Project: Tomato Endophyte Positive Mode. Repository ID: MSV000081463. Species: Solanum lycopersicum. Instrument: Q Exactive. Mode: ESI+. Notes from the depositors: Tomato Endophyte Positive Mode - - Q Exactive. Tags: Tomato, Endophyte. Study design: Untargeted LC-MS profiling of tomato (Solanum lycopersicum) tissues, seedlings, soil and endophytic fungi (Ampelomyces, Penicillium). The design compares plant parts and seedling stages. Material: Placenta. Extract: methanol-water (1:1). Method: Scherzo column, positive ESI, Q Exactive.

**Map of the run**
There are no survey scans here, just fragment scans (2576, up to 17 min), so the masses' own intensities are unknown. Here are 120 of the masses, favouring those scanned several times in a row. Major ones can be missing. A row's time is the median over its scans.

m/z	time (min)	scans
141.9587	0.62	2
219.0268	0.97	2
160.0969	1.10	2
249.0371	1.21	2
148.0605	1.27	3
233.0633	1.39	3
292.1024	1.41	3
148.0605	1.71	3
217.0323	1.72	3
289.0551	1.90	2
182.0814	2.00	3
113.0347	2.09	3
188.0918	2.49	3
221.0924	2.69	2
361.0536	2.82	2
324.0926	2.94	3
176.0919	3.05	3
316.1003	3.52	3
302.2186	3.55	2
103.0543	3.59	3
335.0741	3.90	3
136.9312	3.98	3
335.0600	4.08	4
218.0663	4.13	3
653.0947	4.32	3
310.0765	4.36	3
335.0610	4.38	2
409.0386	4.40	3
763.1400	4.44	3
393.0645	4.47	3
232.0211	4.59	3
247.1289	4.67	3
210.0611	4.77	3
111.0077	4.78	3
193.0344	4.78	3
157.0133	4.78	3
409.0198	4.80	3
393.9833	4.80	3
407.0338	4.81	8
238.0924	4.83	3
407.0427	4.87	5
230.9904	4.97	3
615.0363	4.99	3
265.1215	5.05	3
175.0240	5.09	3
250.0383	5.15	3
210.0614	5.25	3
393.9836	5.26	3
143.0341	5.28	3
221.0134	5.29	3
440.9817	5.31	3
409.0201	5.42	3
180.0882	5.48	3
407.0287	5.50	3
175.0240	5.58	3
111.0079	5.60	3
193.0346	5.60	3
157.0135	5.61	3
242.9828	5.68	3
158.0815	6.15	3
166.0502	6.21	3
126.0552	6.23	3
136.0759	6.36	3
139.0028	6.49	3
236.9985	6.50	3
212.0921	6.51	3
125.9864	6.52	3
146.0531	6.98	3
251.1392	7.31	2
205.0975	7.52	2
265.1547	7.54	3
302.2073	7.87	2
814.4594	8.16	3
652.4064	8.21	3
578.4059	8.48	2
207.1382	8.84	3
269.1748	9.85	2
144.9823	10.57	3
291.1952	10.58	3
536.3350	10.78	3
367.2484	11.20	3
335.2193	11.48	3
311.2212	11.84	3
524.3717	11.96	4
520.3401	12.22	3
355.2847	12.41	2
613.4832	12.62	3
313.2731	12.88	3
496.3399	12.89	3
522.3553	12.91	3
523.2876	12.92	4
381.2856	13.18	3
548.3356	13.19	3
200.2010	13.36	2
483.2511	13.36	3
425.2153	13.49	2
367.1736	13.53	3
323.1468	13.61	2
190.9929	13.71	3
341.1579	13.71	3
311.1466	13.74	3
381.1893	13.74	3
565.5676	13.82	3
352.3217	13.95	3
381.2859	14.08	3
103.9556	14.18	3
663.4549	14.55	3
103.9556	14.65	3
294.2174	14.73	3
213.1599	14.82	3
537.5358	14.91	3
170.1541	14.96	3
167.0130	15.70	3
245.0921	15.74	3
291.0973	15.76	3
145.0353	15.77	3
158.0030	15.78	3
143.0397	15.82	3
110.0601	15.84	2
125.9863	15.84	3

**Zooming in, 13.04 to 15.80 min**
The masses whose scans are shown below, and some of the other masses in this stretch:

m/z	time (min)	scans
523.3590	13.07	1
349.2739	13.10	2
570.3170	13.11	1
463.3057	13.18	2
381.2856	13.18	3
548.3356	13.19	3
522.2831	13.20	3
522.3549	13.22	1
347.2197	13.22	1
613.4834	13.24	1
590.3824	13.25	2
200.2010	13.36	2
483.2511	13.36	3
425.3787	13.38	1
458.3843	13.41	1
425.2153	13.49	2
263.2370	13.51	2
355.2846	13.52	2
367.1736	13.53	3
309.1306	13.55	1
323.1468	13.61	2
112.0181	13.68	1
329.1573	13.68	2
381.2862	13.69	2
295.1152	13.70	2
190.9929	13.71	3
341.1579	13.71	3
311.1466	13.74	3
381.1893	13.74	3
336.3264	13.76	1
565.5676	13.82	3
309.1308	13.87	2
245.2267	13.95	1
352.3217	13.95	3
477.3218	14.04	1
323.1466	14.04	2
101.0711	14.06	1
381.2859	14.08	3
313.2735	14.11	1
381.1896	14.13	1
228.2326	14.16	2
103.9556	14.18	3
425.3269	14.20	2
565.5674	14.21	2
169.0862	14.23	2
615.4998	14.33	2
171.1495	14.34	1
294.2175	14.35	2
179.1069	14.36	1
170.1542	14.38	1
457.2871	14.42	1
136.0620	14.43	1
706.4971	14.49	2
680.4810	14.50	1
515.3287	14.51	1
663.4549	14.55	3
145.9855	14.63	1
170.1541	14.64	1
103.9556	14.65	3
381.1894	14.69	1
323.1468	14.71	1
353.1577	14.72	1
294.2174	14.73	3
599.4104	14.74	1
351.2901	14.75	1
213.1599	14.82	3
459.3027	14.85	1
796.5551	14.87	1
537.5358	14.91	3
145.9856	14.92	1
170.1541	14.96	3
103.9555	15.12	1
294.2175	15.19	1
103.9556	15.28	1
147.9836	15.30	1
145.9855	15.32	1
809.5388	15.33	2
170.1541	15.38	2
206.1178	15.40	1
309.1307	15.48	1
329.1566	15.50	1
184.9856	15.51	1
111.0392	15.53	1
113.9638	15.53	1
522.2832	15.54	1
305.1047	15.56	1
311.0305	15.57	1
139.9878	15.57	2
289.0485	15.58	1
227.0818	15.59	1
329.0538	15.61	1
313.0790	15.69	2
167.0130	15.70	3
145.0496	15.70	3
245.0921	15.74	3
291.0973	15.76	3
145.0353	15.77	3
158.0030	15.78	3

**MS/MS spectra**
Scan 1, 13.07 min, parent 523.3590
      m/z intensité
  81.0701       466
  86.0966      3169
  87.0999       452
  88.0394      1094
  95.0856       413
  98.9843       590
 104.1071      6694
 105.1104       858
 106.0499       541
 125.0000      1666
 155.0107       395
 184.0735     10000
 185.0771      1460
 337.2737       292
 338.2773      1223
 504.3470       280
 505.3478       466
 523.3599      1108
Ion formula C26H53NO7P+; adduct and structure open. The selected precursor is its M+1 isotope peak.

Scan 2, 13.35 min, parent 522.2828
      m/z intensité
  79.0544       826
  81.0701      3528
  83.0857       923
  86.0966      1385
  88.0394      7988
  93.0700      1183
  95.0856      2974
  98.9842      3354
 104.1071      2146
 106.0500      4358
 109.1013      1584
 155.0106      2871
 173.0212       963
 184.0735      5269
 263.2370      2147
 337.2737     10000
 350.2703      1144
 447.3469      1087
Likely the lipid LPS 18:2 (C24H44NO9P, [M+H]+).
Peak formulas, by exact mass: m/z 79.0544 C6H7+; m/z 81.0701 C6H9+; m/z 83.0857 C6H11+; m/z 86.0966 C5H12N+; m/z 88.0394 C3H6NO2+; m/z 93.0700 C7H9+; m/z 95.0856 C7H11+; m/z 98.9842 H4O4P+; m/z 104.1071 C5H14NO+; m/z 106.0500 C3H8NO3+; m/z 109.1013 C8H13+; m/z 155.0106 C3H8O5P+; m/z 173.0212 C3H10O6P+; m/z 184.0735 C5H15NO4P+; m/z 263.2370 C18H31O+; m/z 337.2737 C21H37O3+ (loss of C3H8NO6P); m/z 350.2703 C21H36NO3+ (loss of C3H9O6P)

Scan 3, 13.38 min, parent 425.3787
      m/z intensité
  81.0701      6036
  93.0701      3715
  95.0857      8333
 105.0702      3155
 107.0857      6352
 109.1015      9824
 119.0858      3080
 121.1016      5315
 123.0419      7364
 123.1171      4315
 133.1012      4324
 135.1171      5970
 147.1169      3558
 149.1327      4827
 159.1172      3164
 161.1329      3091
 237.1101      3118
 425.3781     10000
Ion formula C30H49O+; adduct and structure open.
Peak formulas, by exact mass: m/z 81.0701 C6H9+; m/z 93.0701 C7H9+; m/z 95.0857 C7H11+; m/z 105.0702 C8H9+; m/z 107.0857 C8H11+; m/z 109.1015 C8H13+; m/z 119.0858 C9H11+; m/z 121.1016 C9H13+; m/z 123.1171 C9H15+; m/z 133.1012 C10H13+; m/z 135.1171 C10H15+; m/z 147.1169 C11H15+; m/z 149.1327 C11H17+; m/z 159.1172 C12H15+; m/z 161.1329 C12H17+; m/z 425.3781 precursor

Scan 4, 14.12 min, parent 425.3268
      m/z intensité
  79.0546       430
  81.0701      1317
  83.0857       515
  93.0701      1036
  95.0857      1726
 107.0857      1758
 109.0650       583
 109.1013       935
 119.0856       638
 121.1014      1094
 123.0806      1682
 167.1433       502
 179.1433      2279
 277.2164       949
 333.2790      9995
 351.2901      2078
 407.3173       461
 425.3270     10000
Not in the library, but it fragments like MG 18:2 offset by +70.0419 = +C4H6O. (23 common, 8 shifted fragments) Formula C25H44O5, [M+H]+. The scaffold is a hypothesis.
Peak formulas, by exact mass: m/z 79.0546 C6H7+; m/z 81.0701 C6H9+; m/z 83.0857 C6H11+; m/z 93.0701 C7H9+; m/z 95.0857 C7H11+; m/z 107.0857 C8H11+; m/z 109.1013 C8H13+; m/z 119.0856 C9H11+; m/z 121.1014 C9H13+; m/z 167.1433 C11H19O+; m/z 179.1433 C12H19O+; m/z 277.2164 C18H29O2+ (loss of C7H16O3); m/z 333.2790 C22H37O2+ (loss of C3H8O3); m/z 351.2901 C22H39O3+ (loss of C3H6O2); m/z 407.3173 C25H43O4+ (loss of H2O); m/z 425.3270 precursor

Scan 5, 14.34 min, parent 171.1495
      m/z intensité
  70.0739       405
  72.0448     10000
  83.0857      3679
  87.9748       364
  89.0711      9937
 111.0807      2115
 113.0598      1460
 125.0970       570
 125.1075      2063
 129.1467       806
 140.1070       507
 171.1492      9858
Likely formula C9H18N2O ([M+H]+, ion C9H19N2O+).
Structure candidates for C9H18N2O [M+H]+, most likely first: 3-Cyclohexyl-1,1-dimethylurea, CN(C)C(=O)NC1CCCCC1, p=0.14; not listed, p=0.86
Peak formulas, by exact mass: m/z 72.0448 C3H6NO+ (loss of C6H13N); m/z 83.0857 C6H11+ (loss of C3H8N2O); m/z 89.0711 C3H9N2O+ (loss of C6H10); m/z 111.0807 C7H11O+ (loss of C2H8N2); m/z 125.0970 C8H13O+ (loss of CH6N2); m/z 125.1075 C7H13N2+ (loss of C2H6O); m/z 140.1070 C8H14NO+ (loss of CH5N); m/z 171.1492 precursor

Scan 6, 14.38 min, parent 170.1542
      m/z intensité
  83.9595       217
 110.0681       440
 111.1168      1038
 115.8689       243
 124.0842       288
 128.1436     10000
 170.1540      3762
Likely formula C10H19NO ([M+H]+, ion C10H20NO+).
Structure candidates for C10H19NO [M+H]+, most likely first: N-oct-7-enylacetamide, C=CCCCCCCNC(C)=O, p=0.12; not listed, p=0.88
Peak formulas, by exact mass: m/z 111.1168 C8H15+ (loss of C2H5NO); m/z 128.1436 C8H18N+ (loss of C2H2O); m/z 170.1540 precursor

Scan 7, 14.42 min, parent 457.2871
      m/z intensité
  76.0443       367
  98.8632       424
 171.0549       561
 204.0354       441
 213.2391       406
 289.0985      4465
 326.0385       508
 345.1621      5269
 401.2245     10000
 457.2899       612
Likely formula C28H41O3P ([M+H]+, ion C28H42O3P+).
Structure candidates for C28H41O3P [M+H]+, most likely first: CC(C)(C)c1cc(C(C)(C)C)c2op(O)oc3c(C(C)(C)C)cc(C(C)(C)C)cc3c2c1, p=0.27; not listed, p=0.73
Peak formulas, by exact mass: m/z 289.0985 C16H18O3P+ (loss of C12H24); m/z 345.1621 C20H26O3P+ (loss of C8H16); m/z 401.2245 C24H34O3P+ (loss of C4H8); m/z 457.2899 precursor

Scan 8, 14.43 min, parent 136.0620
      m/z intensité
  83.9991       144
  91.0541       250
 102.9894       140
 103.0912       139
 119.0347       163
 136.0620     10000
Ion formula C5H6N5+; adduct and structure open.

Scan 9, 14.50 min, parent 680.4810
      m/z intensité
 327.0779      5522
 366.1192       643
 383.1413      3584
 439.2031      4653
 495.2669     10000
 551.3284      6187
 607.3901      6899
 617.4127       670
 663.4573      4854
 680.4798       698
[M+NH4]+ of C42H63O4P; best candidate, uncertain: Tris(2,4-di-tert-butylphenyl)phosphate, CC(C)(C)c1ccc(OP(=O)(Oc2ccc(C(C)(C)C)cc2C(C)(C)C)Oc2ccc(C(C)(C)C)cc2C(C)(C)C)c(C(C)(C)C)c1. Likely class: Organic phosphoric acids and derivatives.
Structure candidates for C42H63O4P [M+NH4]+, most likely first: Tris(2,4-di-tert-butylphenyl)phosphate, CC(C)(C)c1ccc(OP(=O)(Oc2ccc(C(C)(C)C)cc2C(C)(C)C)Oc2ccc(C(C)(C)C)cc2C(C)(C)C)c(C(C)(C)C)c1, p=0.69; tris(3,5-ditert-butylphenyl) phosphate, CC(C)(C)c1cc(OP(=O)(Oc2cc(C(C)(C)C)cc(C(C)(C)C)c2)Oc2cc(C(C)(C)C)cc(C(C)(C)C)c2)cc(C(C)(C)C)c1, p=0.04; not listed, p=0.27
Peak formulas, by exact mass: m/z 327.0779 C18H16O4P+; m/z 383.1413 C22H24O4P+; m/z 439.2031 C26H32O4P+; m/z 495.2669 C30H40O4P+ (loss of C12H27N); m/z 551.3284 C34H48O4P+ (loss of C8H19N); m/z 607.3901 C38H56O4P+ (loss of C4H11N); m/z 617.4127 C40H58O3P+; m/z 663.4573 C42H64O4P+ (loss of NH3); m/z 680.4798 precursor

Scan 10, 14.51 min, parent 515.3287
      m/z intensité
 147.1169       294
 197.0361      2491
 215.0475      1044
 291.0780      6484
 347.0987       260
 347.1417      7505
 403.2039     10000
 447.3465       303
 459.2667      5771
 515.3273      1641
Likely formula C31H47O4P ([M+H]+, ion C31H48O4P+).
Peak formulas, by exact mass: m/z 197.0361 C9H10O3P+; m/z 215.0475 C9H12O4P+; m/z 291.0780 C15H16O4P+; m/z 347.1417 C19H24O4P+ (loss of C12H24); m/z 403.2039 C23H32O4P+ (loss of C8H16); m/z 459.2667 C27H40O4P+ (loss of C4H8); m/z 515.3273 precursor

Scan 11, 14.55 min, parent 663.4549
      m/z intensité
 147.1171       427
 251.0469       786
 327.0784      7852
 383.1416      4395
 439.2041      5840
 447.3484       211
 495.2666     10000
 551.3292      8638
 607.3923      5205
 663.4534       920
Comes out with scan 9, and the two masses fit one molecule, C42H63O4P, as [M+NH4]+ there and [M+H]+ here. Without that clue: Ranked ion formulas (unconfirmed): C42H64O4P+, score 0.57. Top candidate: [M+H]+ of C42H63O4P. If C42H64O4P+: fragment formulas: 607.3923 C38H56O4P+, 551.3292 C34H48O4P+, 495.2666 C30H40O4P+, 439.2041 C26H32O4P+, 383.1416 C22H24O4P+, 327.0784 C18H16O4P+, 251.0469 C12H12O4P+, 147.1171 C11H15+. Mass differences fit C4H8 to 607.3923.

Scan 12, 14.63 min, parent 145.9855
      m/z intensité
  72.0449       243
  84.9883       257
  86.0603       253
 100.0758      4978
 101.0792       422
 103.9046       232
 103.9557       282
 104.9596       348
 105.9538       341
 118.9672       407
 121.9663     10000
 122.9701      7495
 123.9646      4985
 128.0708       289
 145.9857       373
Reads as inorganic or metal-containing ion.

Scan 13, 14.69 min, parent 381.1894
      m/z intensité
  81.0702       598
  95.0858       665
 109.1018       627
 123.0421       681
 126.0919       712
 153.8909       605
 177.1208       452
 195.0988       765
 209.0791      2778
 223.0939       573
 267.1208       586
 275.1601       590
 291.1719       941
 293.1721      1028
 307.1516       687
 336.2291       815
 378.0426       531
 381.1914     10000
Fragments with one fitting formula: 126.0919 C7H12NO+, 109.1018 C8H13+, 95.0858 C7H11+, 81.0702 C6H9+.

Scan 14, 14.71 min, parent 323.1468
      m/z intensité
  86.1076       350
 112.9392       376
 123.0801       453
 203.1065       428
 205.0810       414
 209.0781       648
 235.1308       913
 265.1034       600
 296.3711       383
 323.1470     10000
Ion formula probably C15H24NaO6+.
Peak formulas, by exact mass: m/z 123.0801 C8H11O+; m/z 203.1065 C13H15O2+; m/z 209.0781 C9H14NaO4+ (loss of C6H10O2); m/z 235.1308 C12H20NaO3+ (loss of C3H4O3); m/z 323.1470 precursor

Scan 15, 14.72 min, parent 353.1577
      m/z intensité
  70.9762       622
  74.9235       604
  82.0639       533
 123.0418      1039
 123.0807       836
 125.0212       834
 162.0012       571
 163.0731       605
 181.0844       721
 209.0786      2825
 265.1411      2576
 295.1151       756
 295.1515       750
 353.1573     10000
Likely formula C16H26O7 ([M+Na]+, ion C16H26NaO7+). A better scan would help confirm this.
Peak formulas, by exact mass: m/z 123.0418 C5H8NaO2+; m/z 123.0807 C8H11O+; m/z 125.0212 C4H6NaO3+; m/z 163.0731 C8H12NaO2+ (loss of C8H14O5); m/z 181.0844 C8H14NaO3+ (loss of C8H12O4); m/z 209.0786 C9H14NaO4+ (loss of C7H12O3); m/z 265.1411 C13H22NaO4+ (loss of C3H4O3); m/z 295.1151 C13H20NaO6+ (loss of C3H6O); m/z 295.1515 C14H24NaO5+ (loss of C2H2O2); m/z 353.1573 precursor

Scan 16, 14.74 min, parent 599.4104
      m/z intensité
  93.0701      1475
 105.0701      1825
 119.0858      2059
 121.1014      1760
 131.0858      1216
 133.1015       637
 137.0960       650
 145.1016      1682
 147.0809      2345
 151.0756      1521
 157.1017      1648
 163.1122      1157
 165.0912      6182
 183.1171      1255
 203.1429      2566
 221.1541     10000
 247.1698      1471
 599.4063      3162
Ion formula probably C40H55O4+.
Peak formulas, by exact mass: m/z 93.0701 C7H9+; m/z 105.0701 C8H9+; m/z 119.0858 C9H11+; m/z 121.1014 C9H13+; m/z 131.0858 C10H11+; m/z 133.1015 C10H13+; m/z 137.0960 C9H13O+; m/z 145.1016 C11H13+; m/z 147.0809 C10H11O+; m/z 151.0756 C9H11O2+; m/z 157.1017 C12H13+; m/z 163.1122 C11H15O+; m/z 165.0912 C10H13O2+; m/z 183.1171 C14H15+; m/z 203.1429 C14H19O+; m/z 221.1541 C14H21O2+; m/z 247.1698 C16H23O2+; m/z 599.4063 precursor

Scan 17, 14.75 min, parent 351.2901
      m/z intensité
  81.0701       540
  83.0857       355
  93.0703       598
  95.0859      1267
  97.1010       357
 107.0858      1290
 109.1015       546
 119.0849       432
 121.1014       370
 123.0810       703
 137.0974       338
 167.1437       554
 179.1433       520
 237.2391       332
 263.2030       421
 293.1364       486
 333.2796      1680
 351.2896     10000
Ion formula C22H39O3+; adduct and structure open.
Peak formulas, by exact mass: m/z 81.0701 C6H9+; m/z 83.0857 C6H11+; m/z 93.0703 C7H9+; m/z 95.0859 C7H11+; m/z 97.1010 C7H13+; m/z 107.0858 C8H11+; m/z 109.1015 C8H13+; m/z 119.0849 C9H11+; m/z 121.1014 C9H13+; m/z 123.0810 C8H11O+; m/z 167.1437 C11H19O+ (loss of C11H20O2); m/z 179.1433 C12H19O+ (loss of C10H20O2); m/z 333.2796 C22H37O2+ (loss of H2O); m/z 351.2896 precursor

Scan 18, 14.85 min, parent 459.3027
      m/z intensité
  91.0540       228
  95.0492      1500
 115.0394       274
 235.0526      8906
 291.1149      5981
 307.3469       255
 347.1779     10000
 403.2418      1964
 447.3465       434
Likely formula C28H43O3P ([M+H]+, ion C28H44O3P+).
Structure candidates for C28H43O3P [M+H]+, most likely first: bis(2,4-ditert-butylphenyl) hydrogen phosphite, CC(C)(C)c1ccc(OP(O)Oc2ccc(C(C)(C)C)cc2C(C)(C)C)c(C(C)(C)C)c1, p=0.49; bis(3,5-ditert-butylphenyl) hydrogen phosphite, CC(C)(C)c1cc(OP(O)Oc2cc(C(C)(C)C)cc(C(C)(C)C)c2)cc(C(C)(C)C)c1, p=0.03; bis(3,4-ditert-butylphenyl) hydrogen phosphite, CC(C)(C)c1ccc(OP(O)Oc2ccc(C(C)(C)C)c(C(C)(C)C)c2)cc1C(C)(C)C, p=0.03; not listed, p=0.45
Peak formulas, by exact mass: m/z 235.0526 C12H12O3P+; m/z 291.1149 C16H20O3P+ (loss of C12H24); m/z 347.1779 C20H28O3P+ (loss of C8H16); m/z 403.2418 C24H36O3P+ (loss of C4H8)

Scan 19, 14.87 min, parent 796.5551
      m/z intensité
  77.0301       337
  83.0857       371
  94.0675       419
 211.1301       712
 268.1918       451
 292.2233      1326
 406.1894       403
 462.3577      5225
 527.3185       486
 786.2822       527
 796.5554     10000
[M+Na]+ of C42H79NO11; a weak lead is Rhizoleucinoside, CCCCCCCC(CC(=O)NC(CO)CC(C)C)OC(=O)CC(CCCCCCC)OC(=O)CC(CCCCCCC)OC1OC(C)C(O)C(O)C1O or something close to it. Likely class: Fatty Acyls.
Peak formulas, by exact mass: m/z 83.0857 C6H11+; m/z 211.1301 C10H20NaO3+; m/z 268.1918 C15H26NO3+; m/z 527.3185 C26H48NaO9+; m/z 796.5554 precursor

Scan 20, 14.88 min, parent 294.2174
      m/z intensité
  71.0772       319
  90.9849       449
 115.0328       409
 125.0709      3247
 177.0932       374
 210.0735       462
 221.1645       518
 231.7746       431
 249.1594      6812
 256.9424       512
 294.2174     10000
Ranked ion formulas (unconfirmed): C16H28N3O2+, score 0.49. Mass differences fit C2H7N to 249.1594. Fragments with one fitting formula: 125.0709 C6H9N2O+.

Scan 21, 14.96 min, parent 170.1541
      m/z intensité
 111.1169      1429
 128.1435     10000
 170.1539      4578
Likely formula C10H19NO ([M+H]+, ion C10H20NO+).
Peak formulas, by exact mass: m/z 111.1169 C8H15+ (loss of C2H5NO); m/z 128.1435 C8H18N+ (loss of C2H2O); m/z 170.1539 precursor

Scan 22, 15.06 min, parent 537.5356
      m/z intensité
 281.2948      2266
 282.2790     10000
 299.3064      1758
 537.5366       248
Likely N-[2-(hexadecanoylamino)ethyl]hexadecanamide, CCCCCCCCCCCCCCCC(=O)NCCNC(=O)CCCCCCCCCCCCCCC or a close isomer (C34H68N2O2, [M+H]+).
Peak formulas, by exact mass: m/z 281.2948 C18H37N2+; m/z 282.2790 C18H36NO+; m/z 299.3064 C18H39N2O+; m/z 537.5366 precursor

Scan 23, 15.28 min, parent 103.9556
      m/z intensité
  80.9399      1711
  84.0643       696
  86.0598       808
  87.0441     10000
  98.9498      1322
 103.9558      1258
No confident match or formula.

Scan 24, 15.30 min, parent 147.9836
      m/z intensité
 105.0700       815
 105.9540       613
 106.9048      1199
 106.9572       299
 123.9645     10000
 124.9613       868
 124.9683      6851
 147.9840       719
Reads as inorganic or metal-containing ion.

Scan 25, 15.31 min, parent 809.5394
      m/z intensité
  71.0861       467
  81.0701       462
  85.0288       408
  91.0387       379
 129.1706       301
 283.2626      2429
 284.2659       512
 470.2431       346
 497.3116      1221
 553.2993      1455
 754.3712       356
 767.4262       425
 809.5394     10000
Fragments with one fitting formula: 91.0387 C3H7O3+, 85.0288 C4H5O2+, 81.0701 C6H9+, 71.0861 C5H11+.

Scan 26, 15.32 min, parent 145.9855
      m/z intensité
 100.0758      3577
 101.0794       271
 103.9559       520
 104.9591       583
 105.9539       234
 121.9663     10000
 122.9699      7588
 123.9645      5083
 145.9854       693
Reads as inorganic or metal-containing ion.

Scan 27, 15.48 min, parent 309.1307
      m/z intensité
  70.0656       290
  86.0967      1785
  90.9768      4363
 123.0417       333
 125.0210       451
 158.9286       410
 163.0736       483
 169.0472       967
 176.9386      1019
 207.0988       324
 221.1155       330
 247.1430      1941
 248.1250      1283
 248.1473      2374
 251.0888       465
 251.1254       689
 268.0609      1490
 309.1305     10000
Mass differences fit C6H10O4 to 163.0736. Fragments with one fitting formula: 86.0967 C5H12N+, 70.0656 C4H8N+.

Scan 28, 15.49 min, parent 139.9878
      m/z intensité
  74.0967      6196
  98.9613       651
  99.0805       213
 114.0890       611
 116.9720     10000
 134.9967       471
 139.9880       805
Reads as inorganic or metal-containing ion. A better scan would help confirm this.

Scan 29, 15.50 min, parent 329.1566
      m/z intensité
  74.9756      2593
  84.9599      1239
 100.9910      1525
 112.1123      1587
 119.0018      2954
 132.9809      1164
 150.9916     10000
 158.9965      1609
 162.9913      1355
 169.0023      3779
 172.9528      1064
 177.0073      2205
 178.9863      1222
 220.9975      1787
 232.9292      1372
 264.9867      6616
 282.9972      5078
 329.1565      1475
Ion formula probably C14H26NaO7+. A better scan would help confirm this. Some main peaks are unassigned, so the spectrum may be mixed.

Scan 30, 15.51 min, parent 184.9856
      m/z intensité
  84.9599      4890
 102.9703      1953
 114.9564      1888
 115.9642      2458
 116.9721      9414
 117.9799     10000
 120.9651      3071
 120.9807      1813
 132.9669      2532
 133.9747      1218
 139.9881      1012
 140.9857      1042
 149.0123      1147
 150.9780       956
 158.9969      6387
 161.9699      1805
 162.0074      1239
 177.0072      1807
Reads as inorganic or metal-containing ion.

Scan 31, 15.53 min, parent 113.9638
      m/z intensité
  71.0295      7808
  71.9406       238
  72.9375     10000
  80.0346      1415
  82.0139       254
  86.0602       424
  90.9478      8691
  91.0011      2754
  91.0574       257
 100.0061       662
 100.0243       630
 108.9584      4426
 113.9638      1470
Reads as iron adduct ion (FeC2H4NO+).

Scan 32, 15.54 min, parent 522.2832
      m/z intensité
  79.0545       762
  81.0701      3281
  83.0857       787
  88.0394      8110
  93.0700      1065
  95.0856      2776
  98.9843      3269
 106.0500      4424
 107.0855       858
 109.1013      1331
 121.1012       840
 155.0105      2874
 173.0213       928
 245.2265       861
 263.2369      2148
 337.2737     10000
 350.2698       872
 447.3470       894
A weak lead: LPS 18:2, C24H44NO9P, [M+H]+.
Peak formulas, by exact mass: m/z 79.0545 C6H7+; m/z 81.0701 C6H9+; m/z 83.0857 C6H11+; m/z 88.0394 C3H6NO2+; m/z 93.0700 C7H9+; m/z 95.0856 C7H11+; m/z 98.9843 H4O4P+; m/z 106.0500 C3H8NO3+; m/z 107.0855 C8H11+; m/z 109.1013 C8H13+; m/z 121.1012 C9H13+; m/z 155.0105 C3H8O5P+; m/z 173.0213 C3H10O6P+; m/z 245.2265 C18H29+; m/z 263.2369 C18H31O+; m/z 337.2737 C21H37O3+ (loss of C3H8NO6P); m/z 350.2698 C21H36NO3+ (loss of C3H9O6P)

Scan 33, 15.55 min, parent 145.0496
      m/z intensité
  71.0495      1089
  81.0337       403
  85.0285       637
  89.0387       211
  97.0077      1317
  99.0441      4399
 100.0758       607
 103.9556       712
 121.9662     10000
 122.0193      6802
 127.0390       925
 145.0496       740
Ion formula C6H9O4+; adduct and structure open. May be an in-source fragment. Some main peaks are unassigned, so the spectrum may be mixed.

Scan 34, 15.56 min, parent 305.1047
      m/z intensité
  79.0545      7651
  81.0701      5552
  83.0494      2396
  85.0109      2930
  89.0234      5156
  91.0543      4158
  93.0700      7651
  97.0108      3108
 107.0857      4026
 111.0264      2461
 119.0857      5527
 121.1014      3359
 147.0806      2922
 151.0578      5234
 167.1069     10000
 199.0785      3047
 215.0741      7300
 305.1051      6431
Ranked ion formulas (unconfirmed): C13H21O6S+, score 0.56. Top candidate: [M+H]+ of C13H20O6S. If C13H21O6S+: assigned ions: 215.0741 C10H15O3S+, 199.0785 C10H15O2S+, 167.1069 C10H15O2+, 151.0578 C9H11S+, 147.0806 C10H11O+, 121.1014 C9H13+, 119.0857 C9H11+, 111.0264 C6H7S+, 107.0857 C8H11+, 97.0108 C5H5S+, 93.0700 C7H9+, 91.0543 C7H7+, 89.0234 C3H5O3+, 85.0109 C4H5S+, 83.0494 C5H7O+, 81.0701 C6H9+, 79.0545 C6H7+.

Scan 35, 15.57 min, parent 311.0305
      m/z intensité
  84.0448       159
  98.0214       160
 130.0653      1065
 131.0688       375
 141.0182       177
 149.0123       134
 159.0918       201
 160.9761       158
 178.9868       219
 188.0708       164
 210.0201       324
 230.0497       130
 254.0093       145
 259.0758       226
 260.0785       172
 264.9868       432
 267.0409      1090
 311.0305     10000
Likely formula C10H12N2O6S ([M+Na]+, ion C10H12N2NaO6S+). This ion alone may not settle the call.
Peak formulas, by exact mass: m/z 84.0448 C4H6NO+; m/z 98.0214 C2H5NNaO2+; m/z 130.0653 C9H8N+ (loss of CH4NNaO6S); m/z 141.0182 C6H5O4+ (loss of C4H7N2NaO2S); m/z 210.0201 C7H9NNaO3S+ (loss of C3H3NO3); m/z 254.0093 C8H9NNaO5S+ (loss of C2H3NO); m/z 267.0409 C9H12N2NaO4S+ (loss of CO2); m/z 311.0305 precursor

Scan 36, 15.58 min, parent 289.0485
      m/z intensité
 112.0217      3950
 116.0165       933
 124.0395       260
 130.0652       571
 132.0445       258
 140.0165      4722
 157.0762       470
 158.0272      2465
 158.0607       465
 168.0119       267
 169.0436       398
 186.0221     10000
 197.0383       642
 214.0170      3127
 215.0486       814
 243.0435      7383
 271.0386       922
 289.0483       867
Appears at about the same time as scan 35, and the two masses fit one molecule, C10H12N2O6S, as [M+Na]+ there and [M+H]+ here. That would make the ion C10H13N2O6S+.
Peak formulas, by exact mass: m/z 112.0217 C5H6NS+ (loss of C5H7NO6); m/z 116.0165 C4H6NOS+ (loss of C6H7NO5); m/z 130.0652 C9H8N+ (loss of CH5NO6S); m/z 140.0165 C6H6NOS+ (loss of C4H7NO5); m/z 157.0762 C10H9N2+; m/z 158.0272 C6H8NO2S+ (loss of C4H5NO4); m/z 158.0607 C10H8NO+; m/z 186.0221 C7H8NO3S+ (loss of C3H5NO3); m/z 197.0383 C8H9N2O2S+ (loss of C2H4O4); m/z 214.0170 C8H8NO4S+ (loss of C2H5NO2); m/z 215.0486 C8H11N2O3S+ (loss of C2H2O3); m/z 243.0435 C9H11N2O4S+ (loss of CH2O2); m/z 271.0386 C10H11N2O5S+ (loss of H2O); m/z 289.0483 precursor

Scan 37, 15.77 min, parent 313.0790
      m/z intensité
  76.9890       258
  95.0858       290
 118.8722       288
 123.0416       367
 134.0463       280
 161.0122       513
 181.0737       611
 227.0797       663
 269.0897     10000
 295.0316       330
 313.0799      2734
Likely Malonyltryptophan, O=C(O)CC(=O)NC(Cc1c[nH]c2ccccc12)C(=O)O or a close isomer (C14H14N2O5, [M+Na]+).
Structure candidates for C14H14N2O5 [M+Na]+, most likely first: Malonyltryptophan, O=C(O)CC(=O)NC(Cc1c[nH]c2ccccc12)C(=O)O, p=0.46; not listed, p=0.54
Peak formulas, by exact mass: m/z 181.0737 C10H10N2Na+ (loss of C4H4O5); m/z 227.0797 C11H12N2NaO2+ (loss of C3H2O3); m/z 269.0897 C13H14N2NaO3+ (loss of CO2); m/z 313.0799 precursor

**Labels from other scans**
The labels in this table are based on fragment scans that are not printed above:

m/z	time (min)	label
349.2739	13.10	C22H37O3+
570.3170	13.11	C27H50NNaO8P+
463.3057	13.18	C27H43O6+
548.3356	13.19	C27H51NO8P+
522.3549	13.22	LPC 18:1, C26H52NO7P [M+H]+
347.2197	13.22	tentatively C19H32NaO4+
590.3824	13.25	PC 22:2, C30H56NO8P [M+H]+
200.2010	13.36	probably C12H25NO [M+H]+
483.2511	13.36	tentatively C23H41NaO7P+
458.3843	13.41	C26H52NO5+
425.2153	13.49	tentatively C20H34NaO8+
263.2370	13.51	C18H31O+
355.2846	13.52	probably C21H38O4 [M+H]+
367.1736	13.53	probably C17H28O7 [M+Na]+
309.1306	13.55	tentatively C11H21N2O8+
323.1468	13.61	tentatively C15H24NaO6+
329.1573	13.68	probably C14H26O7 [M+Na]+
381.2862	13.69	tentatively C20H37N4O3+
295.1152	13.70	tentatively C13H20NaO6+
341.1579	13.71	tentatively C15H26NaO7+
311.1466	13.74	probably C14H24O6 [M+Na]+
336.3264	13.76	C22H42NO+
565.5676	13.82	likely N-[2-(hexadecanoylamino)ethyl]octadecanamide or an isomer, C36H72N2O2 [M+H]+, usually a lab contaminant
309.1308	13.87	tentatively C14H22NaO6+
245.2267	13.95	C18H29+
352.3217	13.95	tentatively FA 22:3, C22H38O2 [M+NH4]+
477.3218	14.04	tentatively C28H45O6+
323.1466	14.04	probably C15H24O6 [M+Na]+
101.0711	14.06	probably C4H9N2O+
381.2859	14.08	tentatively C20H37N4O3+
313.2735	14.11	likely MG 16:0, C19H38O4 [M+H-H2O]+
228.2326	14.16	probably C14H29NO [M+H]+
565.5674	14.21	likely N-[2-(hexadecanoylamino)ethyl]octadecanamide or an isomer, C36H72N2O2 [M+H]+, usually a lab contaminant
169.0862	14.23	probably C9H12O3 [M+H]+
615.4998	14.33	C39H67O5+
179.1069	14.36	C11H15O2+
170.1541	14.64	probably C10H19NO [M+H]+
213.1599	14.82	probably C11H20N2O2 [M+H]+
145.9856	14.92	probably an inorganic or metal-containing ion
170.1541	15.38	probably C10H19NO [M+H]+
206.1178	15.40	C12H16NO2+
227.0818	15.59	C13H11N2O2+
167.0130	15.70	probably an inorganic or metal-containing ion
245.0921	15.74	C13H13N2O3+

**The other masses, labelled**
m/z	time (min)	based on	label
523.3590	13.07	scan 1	perhaps an isotope peak of C26H53NO7P+
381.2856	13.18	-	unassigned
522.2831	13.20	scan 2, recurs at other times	likely LPS 18:2, C24H44NO9P [M+H]+ (perhaps background, or a peak's tail)
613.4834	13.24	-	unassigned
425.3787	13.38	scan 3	C30H49O+
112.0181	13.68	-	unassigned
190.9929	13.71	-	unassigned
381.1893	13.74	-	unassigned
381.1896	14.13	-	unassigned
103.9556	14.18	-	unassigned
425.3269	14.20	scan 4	probably C25H44O5 [M+H]+
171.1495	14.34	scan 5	probably C9H18N2O [M+H]+
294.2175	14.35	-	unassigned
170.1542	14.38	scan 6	probably C10H19NO [M+H]+
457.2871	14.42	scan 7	probably C28H41O3P [M+H]+
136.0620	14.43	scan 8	probably C5H6N5+
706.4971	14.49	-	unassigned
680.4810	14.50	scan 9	tentatively Tris(2,4-di-tert-butylphenyl)phosphate, C42H63O4P [M+NH4]+, usually a lab contaminant
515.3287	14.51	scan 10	probably C31H47O4P [M+H]+
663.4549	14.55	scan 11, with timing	probably [M+H]+ of the molecule that gives 680.4810 (tentatively Tris(2,4-di-tert-butylphenyl)phosphate), usually a lab contaminant
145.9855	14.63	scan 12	probably an inorganic or metal-containing ion
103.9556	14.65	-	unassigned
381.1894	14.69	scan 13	unassigned
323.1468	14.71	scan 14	tentatively C15H24NaO6+
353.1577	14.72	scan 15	probably C16H26O7 [M+Na]+
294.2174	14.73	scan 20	unassigned
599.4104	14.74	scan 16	tentatively C40H55O4+
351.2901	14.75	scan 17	C22H39O3+
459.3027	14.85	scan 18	probably C28H43O3P [M+H]+
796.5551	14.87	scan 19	tentatively Rhizoleucinoside or an isomer, C42H79NO11 [M+Na]+
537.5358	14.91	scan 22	likely N-[2-(hexadecanoylamino)ethyl]hexadecanamide or an isomer, C34H68N2O2 [M+H]+, usually a lab contaminant
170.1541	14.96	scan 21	probably C10H19NO [M+H]+
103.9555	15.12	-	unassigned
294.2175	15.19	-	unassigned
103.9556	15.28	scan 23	unassigned
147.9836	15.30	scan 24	probably an inorganic or metal-containing ion
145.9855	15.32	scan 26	probably an inorganic or metal-containing ion
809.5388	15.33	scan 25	unassigned
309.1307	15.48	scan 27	unassigned
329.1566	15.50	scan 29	tentatively C14H26NaO7+ (the spectrum may be mixed)
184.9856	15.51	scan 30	probably an inorganic or metal-containing ion
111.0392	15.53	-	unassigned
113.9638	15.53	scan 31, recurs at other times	probably an iron adduct ion (perhaps background, or a peak's tail)
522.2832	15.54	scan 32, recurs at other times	tentatively LPS 18:2, C24H44NO9P [M+H]+ (perhaps background, or a peak's tail)
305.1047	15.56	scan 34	unassigned
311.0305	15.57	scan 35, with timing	probably [M+Na]+ of the molecule that gives 289.0485 (C10H12N2O6S)
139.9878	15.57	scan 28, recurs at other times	probably an inorganic or metal-containing ion (perhaps background, or a peak's tail)
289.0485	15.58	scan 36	probably C10H12N2O6S [M+H]+
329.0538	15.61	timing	probably [M+K]+ of the molecule that gives 313.0790 (likely Malonyltryptophan or an isomer)
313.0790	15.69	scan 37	likely Malonyltryptophan or an isomer, C14H14N2O5 [M+Na]+
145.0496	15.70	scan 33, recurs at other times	probably C6H9O4+ (the spectrum may be mixed) (perhaps background, or a peak's tail)
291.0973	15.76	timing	probably [M+H]+ of the molecule that gives 313.0790 (likely Malonyltryptophan or an isomer)
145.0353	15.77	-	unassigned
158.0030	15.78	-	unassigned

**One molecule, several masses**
- At 14.50 min, 2 masses probably come from one molecule, tentatively Tris(2,4-di-tert-butylphenyl)phosphate (C42H63O4P), usually a lab contaminant: 680.4810 [M+NH4]+ and 663.4549 [M+H]+.
- At 15.58 min, 2 masses probably come from one molecule, C10H12N2O6S: 289.0485 [M+H]+ and 311.0305 [M+Na]+.
- At 15.69 min, 3 masses probably come from one molecule, likely Malonyltryptophan or an isomer (C14H14N2O5): 313.0790 [M+Na]+, 291.0973 [M+H]+ and 329.0538 [M+K]+.